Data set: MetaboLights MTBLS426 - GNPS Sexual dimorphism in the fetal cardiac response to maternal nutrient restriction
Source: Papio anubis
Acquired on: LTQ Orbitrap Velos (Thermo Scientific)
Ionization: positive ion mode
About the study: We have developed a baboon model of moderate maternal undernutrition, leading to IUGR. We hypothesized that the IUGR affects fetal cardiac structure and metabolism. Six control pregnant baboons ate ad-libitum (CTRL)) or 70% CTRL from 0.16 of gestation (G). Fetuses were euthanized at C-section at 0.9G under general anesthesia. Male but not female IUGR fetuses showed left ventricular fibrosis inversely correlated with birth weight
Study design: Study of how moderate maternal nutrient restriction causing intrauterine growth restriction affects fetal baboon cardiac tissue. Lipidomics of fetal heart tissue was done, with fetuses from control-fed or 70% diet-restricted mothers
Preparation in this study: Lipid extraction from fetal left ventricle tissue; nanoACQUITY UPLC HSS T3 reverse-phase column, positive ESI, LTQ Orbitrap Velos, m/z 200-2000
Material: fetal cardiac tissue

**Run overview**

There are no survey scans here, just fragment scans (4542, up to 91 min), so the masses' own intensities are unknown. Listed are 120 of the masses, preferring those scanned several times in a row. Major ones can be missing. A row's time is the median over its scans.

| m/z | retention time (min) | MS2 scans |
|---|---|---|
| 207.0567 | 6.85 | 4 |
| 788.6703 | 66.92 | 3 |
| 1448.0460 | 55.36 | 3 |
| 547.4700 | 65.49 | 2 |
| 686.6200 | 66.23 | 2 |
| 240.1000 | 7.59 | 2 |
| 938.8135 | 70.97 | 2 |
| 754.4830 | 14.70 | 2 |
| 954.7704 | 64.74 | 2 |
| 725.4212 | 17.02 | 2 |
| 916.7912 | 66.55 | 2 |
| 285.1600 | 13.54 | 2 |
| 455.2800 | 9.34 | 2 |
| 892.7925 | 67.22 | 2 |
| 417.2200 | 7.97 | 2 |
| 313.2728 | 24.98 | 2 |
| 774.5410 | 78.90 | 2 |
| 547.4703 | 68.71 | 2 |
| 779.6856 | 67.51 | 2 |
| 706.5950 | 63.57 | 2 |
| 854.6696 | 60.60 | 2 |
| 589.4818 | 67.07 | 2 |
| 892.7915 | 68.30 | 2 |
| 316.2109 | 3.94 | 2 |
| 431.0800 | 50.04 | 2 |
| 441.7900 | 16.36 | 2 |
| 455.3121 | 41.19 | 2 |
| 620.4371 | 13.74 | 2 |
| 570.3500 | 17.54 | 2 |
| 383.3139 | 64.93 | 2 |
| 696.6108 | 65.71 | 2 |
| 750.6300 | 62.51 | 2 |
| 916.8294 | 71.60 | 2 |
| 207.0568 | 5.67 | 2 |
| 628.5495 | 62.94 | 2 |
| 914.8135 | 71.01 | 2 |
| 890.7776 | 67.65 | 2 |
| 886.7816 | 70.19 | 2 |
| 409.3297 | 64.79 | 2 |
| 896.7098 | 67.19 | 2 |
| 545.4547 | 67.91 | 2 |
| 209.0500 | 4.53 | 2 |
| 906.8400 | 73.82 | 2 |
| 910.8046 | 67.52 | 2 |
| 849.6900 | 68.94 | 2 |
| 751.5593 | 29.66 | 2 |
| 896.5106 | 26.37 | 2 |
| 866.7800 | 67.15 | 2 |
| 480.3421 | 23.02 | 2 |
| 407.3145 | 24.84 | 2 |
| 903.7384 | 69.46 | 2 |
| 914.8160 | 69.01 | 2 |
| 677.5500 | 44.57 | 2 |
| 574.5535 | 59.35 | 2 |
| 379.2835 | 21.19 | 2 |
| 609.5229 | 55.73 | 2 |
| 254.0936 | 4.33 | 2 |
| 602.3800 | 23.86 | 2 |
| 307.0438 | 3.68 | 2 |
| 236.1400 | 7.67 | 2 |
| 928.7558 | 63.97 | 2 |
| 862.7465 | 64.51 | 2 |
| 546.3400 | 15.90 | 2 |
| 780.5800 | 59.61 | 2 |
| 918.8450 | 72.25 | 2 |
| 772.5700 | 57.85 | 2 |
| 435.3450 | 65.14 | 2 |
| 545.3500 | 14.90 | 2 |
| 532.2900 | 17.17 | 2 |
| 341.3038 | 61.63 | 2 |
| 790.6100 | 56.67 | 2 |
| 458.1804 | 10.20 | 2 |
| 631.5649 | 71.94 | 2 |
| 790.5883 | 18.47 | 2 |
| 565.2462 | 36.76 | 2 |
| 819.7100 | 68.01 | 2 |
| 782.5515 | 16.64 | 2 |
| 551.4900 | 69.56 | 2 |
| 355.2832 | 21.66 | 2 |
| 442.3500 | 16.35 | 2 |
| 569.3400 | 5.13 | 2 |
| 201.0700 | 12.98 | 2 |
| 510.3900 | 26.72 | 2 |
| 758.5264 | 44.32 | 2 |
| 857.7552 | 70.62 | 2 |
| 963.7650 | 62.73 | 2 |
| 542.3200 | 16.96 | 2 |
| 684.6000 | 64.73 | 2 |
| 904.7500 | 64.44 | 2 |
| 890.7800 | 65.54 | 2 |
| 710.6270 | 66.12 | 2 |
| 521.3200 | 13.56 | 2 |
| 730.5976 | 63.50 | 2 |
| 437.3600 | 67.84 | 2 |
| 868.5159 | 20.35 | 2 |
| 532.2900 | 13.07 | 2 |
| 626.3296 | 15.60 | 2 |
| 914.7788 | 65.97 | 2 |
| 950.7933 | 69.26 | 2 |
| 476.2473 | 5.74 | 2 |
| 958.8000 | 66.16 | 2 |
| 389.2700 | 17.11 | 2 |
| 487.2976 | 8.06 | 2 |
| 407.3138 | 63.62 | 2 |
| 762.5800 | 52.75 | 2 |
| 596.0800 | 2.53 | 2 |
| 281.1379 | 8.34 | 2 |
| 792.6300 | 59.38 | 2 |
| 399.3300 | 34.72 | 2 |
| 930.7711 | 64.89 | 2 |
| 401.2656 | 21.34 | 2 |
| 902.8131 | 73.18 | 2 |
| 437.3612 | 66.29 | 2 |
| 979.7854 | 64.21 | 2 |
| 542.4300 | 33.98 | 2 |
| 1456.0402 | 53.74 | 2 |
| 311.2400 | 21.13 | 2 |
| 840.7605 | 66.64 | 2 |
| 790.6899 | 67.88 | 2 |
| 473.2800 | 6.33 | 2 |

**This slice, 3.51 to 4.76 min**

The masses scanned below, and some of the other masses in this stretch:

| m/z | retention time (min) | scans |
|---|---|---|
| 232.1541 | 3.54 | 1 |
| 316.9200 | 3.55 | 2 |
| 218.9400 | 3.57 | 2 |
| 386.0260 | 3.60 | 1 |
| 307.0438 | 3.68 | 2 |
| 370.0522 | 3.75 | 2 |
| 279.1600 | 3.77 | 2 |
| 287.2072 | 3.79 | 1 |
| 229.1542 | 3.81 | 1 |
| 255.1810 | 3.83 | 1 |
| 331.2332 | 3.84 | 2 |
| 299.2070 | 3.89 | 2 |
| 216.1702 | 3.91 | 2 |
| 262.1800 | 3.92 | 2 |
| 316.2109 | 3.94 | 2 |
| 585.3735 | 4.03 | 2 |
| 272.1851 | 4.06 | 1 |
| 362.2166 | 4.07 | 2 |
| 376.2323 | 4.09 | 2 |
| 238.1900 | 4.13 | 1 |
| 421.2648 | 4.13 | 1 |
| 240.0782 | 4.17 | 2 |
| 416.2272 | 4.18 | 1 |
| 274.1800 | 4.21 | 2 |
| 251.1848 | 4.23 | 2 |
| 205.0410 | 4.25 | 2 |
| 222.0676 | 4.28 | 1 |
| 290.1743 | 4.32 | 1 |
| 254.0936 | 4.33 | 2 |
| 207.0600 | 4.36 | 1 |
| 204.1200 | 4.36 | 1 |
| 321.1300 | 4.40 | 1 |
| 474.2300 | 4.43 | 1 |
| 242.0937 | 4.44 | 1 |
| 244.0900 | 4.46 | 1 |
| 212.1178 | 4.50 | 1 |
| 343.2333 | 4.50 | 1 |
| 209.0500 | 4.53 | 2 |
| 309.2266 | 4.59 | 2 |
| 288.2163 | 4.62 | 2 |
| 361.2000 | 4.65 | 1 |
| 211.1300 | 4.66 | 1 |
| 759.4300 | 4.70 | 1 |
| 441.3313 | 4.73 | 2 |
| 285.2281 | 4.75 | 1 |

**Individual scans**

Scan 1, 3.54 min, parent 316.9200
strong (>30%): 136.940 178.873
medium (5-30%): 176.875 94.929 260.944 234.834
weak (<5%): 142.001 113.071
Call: Reads as inorganic or metal-containing ion.

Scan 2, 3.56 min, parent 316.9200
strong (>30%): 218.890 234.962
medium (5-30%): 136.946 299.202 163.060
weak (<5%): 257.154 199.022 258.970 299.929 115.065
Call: Reads as inorganic or metal-containing ion.

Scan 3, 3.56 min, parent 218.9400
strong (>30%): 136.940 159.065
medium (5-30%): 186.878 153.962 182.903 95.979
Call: Reads as inorganic or metal-containing ion.

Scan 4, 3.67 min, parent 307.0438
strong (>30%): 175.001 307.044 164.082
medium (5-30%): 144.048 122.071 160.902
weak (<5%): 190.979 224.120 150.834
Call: Mass differences fit C5H8O4 to 175.001. Fragments with one fitting formula: 122.071 C6H8N3+.

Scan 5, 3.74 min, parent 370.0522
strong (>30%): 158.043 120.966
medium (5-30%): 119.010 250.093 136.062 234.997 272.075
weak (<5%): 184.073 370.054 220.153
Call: [M+Na]+ of adenosine 5'-monophosphate (C10H14N5O7P); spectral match. Nc1ncnc2c1ncn2C1OC(COP(=O)(O)O)C(O)C1O. Compound class: Nucleosides, nucleotides, and analogues > Purine nucleotides.
Assigned peaks:
- 370.054 C10H14N5NaO7P+ (precursor)
- 158.043 C5H5N5Na+
- 136.062 C5H6N5+ protonated adenine
- 119.010 C5H4NaO2+

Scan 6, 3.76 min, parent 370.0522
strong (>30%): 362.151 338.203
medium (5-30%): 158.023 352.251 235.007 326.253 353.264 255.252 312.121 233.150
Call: Ion formula C10H14N5NaO7P+; adduct and structure open. This scan alone may not settle the call. Some main peaks are unassigned, so the spectrum may be mixed.

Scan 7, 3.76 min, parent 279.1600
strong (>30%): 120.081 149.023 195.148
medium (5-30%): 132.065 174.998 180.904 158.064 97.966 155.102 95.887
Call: Fragments with one fitting formula: 120.081 C8H10N+.

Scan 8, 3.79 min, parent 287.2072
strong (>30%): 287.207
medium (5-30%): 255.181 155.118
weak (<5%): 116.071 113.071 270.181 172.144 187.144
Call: Ion C13H27N4O3+; neutral C13H26N4O3, RDBE 3; structure open.
Assigned peaks:
- 287.207 C13H27N4O3+ (precursor)
- 255.181 C12H23N4O2+ loss of CH4O
- 155.118 C8H15N2O+ loss of C5H12N2O2
- 116.071 C5H10NO2+ loss of C8H17N3O

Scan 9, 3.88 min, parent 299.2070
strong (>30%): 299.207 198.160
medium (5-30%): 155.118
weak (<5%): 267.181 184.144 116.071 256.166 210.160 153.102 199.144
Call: Tentative formulas, best first: C14H27N4O3+, score 0.75. Top candidate: [M+H]+ of C14H26N4O3. Under C14H27N4O3+: assigned ions: 267.181 C13H23N4O2+, 256.166 C12H22N3O3+, 210.160 C11H20N3O+, 198.160 C10H20N3O+, 184.144 C9H18N3O+, 155.118 C8H15N2O+, 153.102 C8H13N2O+, 116.071 C5H10NO2+.

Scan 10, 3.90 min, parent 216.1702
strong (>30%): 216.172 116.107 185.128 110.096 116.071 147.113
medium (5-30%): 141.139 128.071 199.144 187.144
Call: Ion C10H22N3O2+, likely [M+H]+ of C10H21N3O2; structure open. Class: Carboxylic acids and derivatives.
Assigned peaks:
- 216.172 C10H22N3O2+ (precursor)
- 199.144 C10H19N2O2+ loss of NH3
- 187.144 C9H19N2O2+ loss of CH3N
- 185.128 C9H17N2O2+ loss of CH5N
- 147.113 C6H15N2O2+ loss of C4H7N
- 141.139 C8H17N2+ loss of C2H5NO2
- 128.071 C6H10NO2+ loss of C4H12N2
- 116.107 C6H14NO+ loss of C4H8N2O
- 116.071 C5H10NO2+ loss of C5H12N2
- 110.096 C7H12N+ loss of C3H10N2O2

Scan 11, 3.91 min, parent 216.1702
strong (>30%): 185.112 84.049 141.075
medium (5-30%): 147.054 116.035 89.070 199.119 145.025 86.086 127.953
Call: Ion formula C10H22N3O2+; adduct and structure open. This scan alone may not settle the call. Some main peaks are unassigned, so the spectrum may be mixed.

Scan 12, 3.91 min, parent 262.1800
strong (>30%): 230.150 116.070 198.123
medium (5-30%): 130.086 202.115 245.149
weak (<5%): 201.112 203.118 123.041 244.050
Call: Fragments with one fitting formula: 130.086 C6H12NO2+, 116.070 C5H10NO2+.

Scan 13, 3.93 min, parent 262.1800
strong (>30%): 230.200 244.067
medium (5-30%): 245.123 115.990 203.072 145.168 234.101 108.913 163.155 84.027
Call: Unknown.

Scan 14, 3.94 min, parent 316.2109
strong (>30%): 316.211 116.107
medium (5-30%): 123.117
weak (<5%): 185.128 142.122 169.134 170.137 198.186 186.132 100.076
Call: Ion C16H30NO5+, likely [M+H]+ of C16H29NO5; structure open.
Possible structures for C16H29NO5 [M+H]+ (probability):
- 0.07 CCCON1C(C)(C)CC(OC(=O)CCC(=O)O)CC1(C)C
- 0.06 COCCN1C(C)(C)CC(OC(=O)CCC(=O)O)CC1(C)C (in silico)
- 0.87 none of these
Assigned peaks:
- 316.211 C16H30NO5+ (precursor)
- 123.117 C9H15+ loss of C7H15NO5
- 116.107 C6H14NO+

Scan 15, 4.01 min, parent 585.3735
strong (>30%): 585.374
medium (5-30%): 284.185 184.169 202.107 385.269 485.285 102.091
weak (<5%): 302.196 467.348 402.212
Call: Best ion formula, uncertain: C30H53N2O9+.
Assigned peaks:
- 585.374 C30H53N2O9+ (precursor)
- 485.285 C24H41N2O8+ loss of C6H12O
- 467.348 C26H47N2O5+ loss of C4H6O4
- 402.212 C19H32NO8+ loss of C11H21NO
- 385.269 C20H37N2O5+
- 302.196 C15H28NO5+
- 284.185 C15H26NO4+
- 202.107 C9H16NO4+
- 184.169 C11H22NO+
- 102.091 C5H12NO+

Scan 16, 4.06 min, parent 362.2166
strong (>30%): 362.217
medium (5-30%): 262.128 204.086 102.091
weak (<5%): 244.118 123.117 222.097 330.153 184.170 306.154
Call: Formula C17H31NO7 ([M+H]+), rings plus double bonds: 3. No structure assigned.
Assigned peaks:
- 362.217 C17H32NO7+ (precursor)
- 262.128 C11H20NO6+ loss of C6H12O
- 244.118 C11H18NO5+ loss of C6H14O2
- 222.097 C8H16NO6+ loss of C9H16O
- 204.086 C8H14NO5+ loss of C9H18O2
- 184.170 C11H22NO+ loss of C6H10O6
- 123.117 C9H15+
- 102.091 C5H12NO+

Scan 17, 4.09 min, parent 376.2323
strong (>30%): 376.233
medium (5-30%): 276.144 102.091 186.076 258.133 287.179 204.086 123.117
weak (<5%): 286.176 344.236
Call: Tentative formulas, best first: C18H34NO7+, score 0.87. Top candidate: [M+H]+ of C18H33NO7. Under C18H34NO7+: fragment formulas: 276.144 C12H22NO6+, 258.133 C12H20NO5+, 204.086 C8H14NO5+, 186.076 C8H12NO4+, 123.117 C9H15+, 102.091 C5H12NO+.

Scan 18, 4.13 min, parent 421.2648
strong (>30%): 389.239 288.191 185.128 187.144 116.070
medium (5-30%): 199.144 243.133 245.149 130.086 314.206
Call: Mass differences fit CH4O to 389.239. Fragments with one fitting formula: 116.070 C5H10NO2+. Tentative formulas, best first: C18H37N4O7+, score 0.35.

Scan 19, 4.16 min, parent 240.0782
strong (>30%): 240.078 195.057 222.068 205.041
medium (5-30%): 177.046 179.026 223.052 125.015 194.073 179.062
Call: Ion C12H15ClNO2+, likely [M+H]+ of C12H14ClNO2; structure open. Class: Benzene and substituted derivatives.
Possible structures for C12H14ClNO2 [M+H]+ (probability):
- 0.51 Hydroxynorketamine, NC1(c2ccccc2Cl)CCCC(O)C1=O
- 0.05 2-amino-2-(2-chlorophenyl)-5-hydroxycyclohexan-1-one, NC1(c2ccccc2Cl)CCC(O)CC1=O
- 0.44 none of these
Assigned peaks:
- 240.078 C12H15ClNO2+ (precursor)
- 223.052 C12H12ClO2+ loss of NH3
- 222.068 C12H13ClNO+ loss of H2O
- 205.041 C12H10ClO+ loss of H2O + NH3
- 195.057 C11H12ClO+ loss of CH3NO
- 194.073 C11H13ClN+ loss of CH2O2
- 179.062 C11H12Cl+ loss of CH3NO2
- 179.026 C10H8ClO+ loss of C2H7NO
- 177.046 C11H10Cl+ loss of CH5NO2
- 125.015 C7H6Cl+ loss of C5H9NO2

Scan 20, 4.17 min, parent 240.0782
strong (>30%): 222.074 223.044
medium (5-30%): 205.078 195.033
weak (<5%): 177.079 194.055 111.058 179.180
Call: Ion formula C12H15ClNO2+; adduct and structure open. This scan alone may not settle the call. Some main peaks are unassigned, so the spectrum may be mixed.

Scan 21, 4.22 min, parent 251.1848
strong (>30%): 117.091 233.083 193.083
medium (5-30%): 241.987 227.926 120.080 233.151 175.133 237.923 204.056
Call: Fragments with one fitting formula: 120.080 C8H10N+.

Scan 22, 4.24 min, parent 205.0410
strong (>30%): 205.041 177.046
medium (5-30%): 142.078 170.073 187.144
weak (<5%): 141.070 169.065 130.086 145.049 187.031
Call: Ion formula C12H10ClO+; adduct and structure open.
Possible structures for C12H9ClO [M+H]+ (probability):
- 0.06 Clc1ccccc1C=Cc1ccco1 (in silico)
- 0.05 2-[(E)-2-(4-chlorophenyl)ethenyl]furan, Clc1ccc(C=Cc2ccco2)cc1
- 0.89 none of these
Assigned peaks:
- 205.041 C12H10ClO+ (precursor)
- 187.031 C12H8Cl+ loss of H2O
- 177.046 C11H10Cl+ loss of CO
- 170.073 C12H10O+•
- 169.065 C12H9O+ loss of HCl
- 142.078 C11H10+•
- 141.070 C11H9+ loss of CHClO

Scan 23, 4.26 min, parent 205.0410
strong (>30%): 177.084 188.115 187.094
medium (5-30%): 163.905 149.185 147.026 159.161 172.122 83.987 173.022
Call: Ion formula C12H10ClO+; adduct and structure open. This scan alone may not settle the call. Some main peaks are unassigned, so the spectrum may be mixed.

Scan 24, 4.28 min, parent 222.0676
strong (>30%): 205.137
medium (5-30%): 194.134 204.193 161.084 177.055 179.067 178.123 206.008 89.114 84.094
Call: Best ion formula, uncertain: C12H13ClNO+. This scan alone may not settle the call. Some main peaks are unassigned, so the spectrum may be mixed.

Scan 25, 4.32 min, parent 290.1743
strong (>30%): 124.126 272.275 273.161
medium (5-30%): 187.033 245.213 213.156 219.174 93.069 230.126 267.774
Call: Best ion formula, uncertain: C17H24NO3+. Some main peaks are unassigned, so the spectrum may be mixed.

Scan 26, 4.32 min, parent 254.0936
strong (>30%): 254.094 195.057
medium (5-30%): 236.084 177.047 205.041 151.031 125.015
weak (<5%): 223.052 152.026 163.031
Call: Ion C13H17ClNO2+, likely [M+H]+ of C13H16ClNO2; structure open. Class: Benzene and substituted derivatives.
Possible structures for C13H16ClNO2 [M+H]+ (probability):
- 0.38 Cyclohexanone, 2-(2-chlorophenyl)-6-hydroxy-2-(methylamino), CNC1(c2ccccc2Cl)CCCC(O)C1=O
- 0.11 CNC1(c2ccccc2Cl)CCC(O)CC1=O
- 0.06 4-Hydroxyketamine, CNC1(c2ccccc2Cl)CC(O)CCC1=O
- 0.45 none of these
Assigned peaks:
- 254.094 C13H17ClNO2+ (precursor)
- 236.084 C13H15ClNO+ loss of H2O
- 223.052 C12H12ClO2+ loss of CH5N
- 205.041 C12H10ClO+
- 195.057 C11H12ClO+ loss of C2H5NO
- 177.047 C11H10Cl+ loss of C2H7NO2
- 163.031 C10H8Cl+ loss of C3H9NO2
- 152.026 C8H7ClN+ loss of C5H10O2
- 151.031 C9H8Cl+ loss of C4H9NO2
- 125.015 C7H6Cl+ loss of C6H11NO2

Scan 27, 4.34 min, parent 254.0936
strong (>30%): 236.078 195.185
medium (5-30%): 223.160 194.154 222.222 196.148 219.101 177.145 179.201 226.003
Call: Ion formula C13H17ClNO2+; adduct and structure open. This scan alone may not settle the call. Some main peaks are unassigned, so the spectrum may be mixed.

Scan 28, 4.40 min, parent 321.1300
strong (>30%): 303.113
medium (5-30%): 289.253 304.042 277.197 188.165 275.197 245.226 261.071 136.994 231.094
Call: Best ion formula, uncertain: C15H22NaO6+. This scan alone may not settle the call. Some main peaks are unassigned, so the spectrum may be mixed.

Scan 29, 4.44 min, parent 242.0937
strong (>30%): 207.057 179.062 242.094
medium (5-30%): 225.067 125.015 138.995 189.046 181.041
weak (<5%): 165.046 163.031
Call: Ion C12H17ClNO2+, likely [M+NH4]+ of C12H13ClO2; structure open.
Possible structures for C12H13ClO2 [M+NH4]+ (probability):
- 0.18 2-(2-chlorophenyl)-2-hydroxycyclohexan-1-one, O=C1CCCCC1(O)c1ccccc1Cl
- 0.82 none of these
Assigned peaks:
- 242.094 C12H17ClNO2+ (precursor)
- 225.067 C12H14ClO2+ loss of NH3
- 207.057 C12H12ClO+ loss of H2O + NH3
- 189.046 C12H10Cl+ loss of 2 H2O + NH3
- 181.041 C10H10ClO+ loss of C2H7NO
- 179.062 C11H12Cl+ loss of CH5NO2
- 165.046 C10H10Cl+ loss of C2H7NO2
- 138.995 C7H4ClO+ loss of C5H13NO
- 125.015 C7H6Cl+ loss of C5H11NO2

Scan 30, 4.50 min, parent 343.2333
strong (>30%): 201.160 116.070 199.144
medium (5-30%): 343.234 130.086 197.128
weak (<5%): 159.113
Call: Tentative formulas, best first: C16H31N4O4+, score 0.70. Top candidate: [M+H]+ of C16H30N4O4. Under C16H31N4O4+: assigned ions: 201.160 C10H21N2O2+, 199.144 C10H19N2O2+, 197.128 C10H17N2O2+, 130.086 C6H12NO2+, 116.070 C5H10NO2+.

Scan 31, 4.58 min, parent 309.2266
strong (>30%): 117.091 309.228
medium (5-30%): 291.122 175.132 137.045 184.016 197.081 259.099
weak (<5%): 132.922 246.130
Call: Ion C15H33O6+, likely [M+H]+ of C15H32O6; structure open. Class: Organooxygen compounds. This scan alone may not settle the call.
Possible structures for C15H32O6 [M+H]+ (probability):
- 0.18 PPG (5), CC(O)COC(C)COC(C)COC(C)COC(C)CO
- 0.09 OCCCOCCCOCCCOCCCOCCCO
- 0.07 CC(O)COCC(C)OC(C)COCC(C)OC(C)CO
- 0.04 CC(O)COC(C)COCC(C)OCC(C)OCC(C)O
- 0.03 CC(O)COCC(C)OCC(C)OCC(C)OCC(C)O (in silico)
- 0.59 none of these
Assigned peaks:
- 309.228 C15H33O6+ (precursor)
- 175.132 C9H19O3+ loss of C6H14O3
- 137.045 C4H9O5+ loss of C11H24O
- 117.091 C6H13O2+ loss of C9H20O4

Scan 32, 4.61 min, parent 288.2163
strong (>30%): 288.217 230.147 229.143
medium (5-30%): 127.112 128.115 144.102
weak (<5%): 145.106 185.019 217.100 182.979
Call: Ion formula C15H30NO4+; adduct and structure open.

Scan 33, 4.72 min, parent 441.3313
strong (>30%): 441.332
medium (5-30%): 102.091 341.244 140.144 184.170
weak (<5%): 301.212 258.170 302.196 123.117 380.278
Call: Ion C24H45N2O5+, likely [M+H]+ of C24H44N2O5; structure open. Class: Piperidines.
Possible structures for C24H44N2O5 [M+H]+ (probability):
- 0.12 CC1(C)CC(OC(=O)CCC(=O)OC2CC(C)(C)N(CCO)C(C)(C)C2)CC(C)(C)N1 (in silico)
- 0.88 none of these
Assigned peaks:
- 441.332 C24H45N2O5+ (precursor)
- 380.278 C22H38NO4+ loss of C2H7NO
- 341.244 C18H33N2O4+ loss of C6H12O
- 302.196 C15H28NO5+ loss of C9H17N
- 301.212 C15H29N2O4+ loss of C9H16O
- 258.170 C13H24NO4+ loss of C11H21NO
- 184.170 C11H22NO+
- 140.144 C9H18N+
- 123.117 C9H15+
- 102.091 C5H12NO+

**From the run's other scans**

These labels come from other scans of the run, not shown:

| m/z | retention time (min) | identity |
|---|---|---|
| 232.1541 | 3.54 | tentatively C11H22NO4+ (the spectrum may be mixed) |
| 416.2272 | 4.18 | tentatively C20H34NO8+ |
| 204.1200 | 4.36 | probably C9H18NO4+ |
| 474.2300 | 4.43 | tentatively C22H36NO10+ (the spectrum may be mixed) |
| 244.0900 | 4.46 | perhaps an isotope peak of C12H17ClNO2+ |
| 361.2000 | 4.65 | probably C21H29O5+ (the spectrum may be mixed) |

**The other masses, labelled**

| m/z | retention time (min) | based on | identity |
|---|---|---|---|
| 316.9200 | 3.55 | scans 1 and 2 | probably an inorganic or metal-containing ion |
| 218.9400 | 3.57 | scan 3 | probably an inorganic or metal-containing ion |
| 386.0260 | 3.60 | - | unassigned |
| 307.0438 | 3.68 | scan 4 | unassigned |
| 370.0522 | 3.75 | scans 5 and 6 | putatively adenosine 5'-monophosphate, C10H14N5O7P [M+Na]+ |
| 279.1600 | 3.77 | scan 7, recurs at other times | unassigned (perhaps background, or a peak's tail) |
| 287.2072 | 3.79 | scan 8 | C13H27N4O3+ |
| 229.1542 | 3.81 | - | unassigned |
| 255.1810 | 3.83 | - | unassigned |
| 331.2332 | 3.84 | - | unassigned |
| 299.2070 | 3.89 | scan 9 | unassigned |
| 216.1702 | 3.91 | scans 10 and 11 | probably C10H21N3O2 [M+H]+ |
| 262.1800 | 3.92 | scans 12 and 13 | unassigned |
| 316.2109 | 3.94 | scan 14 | probably C16H29NO5 [M+H]+ |
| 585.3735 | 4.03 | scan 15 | tentatively C30H53N2O9+ |
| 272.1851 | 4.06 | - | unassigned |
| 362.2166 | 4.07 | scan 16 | probably C17H31NO7 [M+H]+ |
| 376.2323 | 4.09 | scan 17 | unassigned |
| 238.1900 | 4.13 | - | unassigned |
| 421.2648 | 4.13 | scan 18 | unassigned |
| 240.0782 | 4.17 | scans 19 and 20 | probably C12H14ClNO2 [M+H]+ |
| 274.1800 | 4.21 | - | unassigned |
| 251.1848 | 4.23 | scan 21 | unassigned |
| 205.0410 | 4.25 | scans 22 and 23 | C12H10ClO+ |
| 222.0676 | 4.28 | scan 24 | tentatively C12H13ClNO+ (the spectrum may be mixed) |
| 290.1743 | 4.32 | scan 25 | tentatively C17H24NO3+ (the spectrum may be mixed) |
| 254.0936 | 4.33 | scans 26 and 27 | probably C13H16ClNO2 [M+H]+ |
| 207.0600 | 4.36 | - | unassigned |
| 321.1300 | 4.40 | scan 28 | tentatively C15H22NaO6+ (the spectrum may be mixed) |
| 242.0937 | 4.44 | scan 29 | probably C12H13ClO2 [M+NH4]+ |
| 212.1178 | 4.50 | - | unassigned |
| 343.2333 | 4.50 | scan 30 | unassigned |
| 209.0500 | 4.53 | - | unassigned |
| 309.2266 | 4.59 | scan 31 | probably C15H32O6 [M+H]+ |
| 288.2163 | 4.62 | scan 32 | probably C15H30NO4+ |
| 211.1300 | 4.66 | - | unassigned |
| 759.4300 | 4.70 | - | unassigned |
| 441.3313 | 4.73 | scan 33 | probably C24H44N2O5 [M+H]+ |
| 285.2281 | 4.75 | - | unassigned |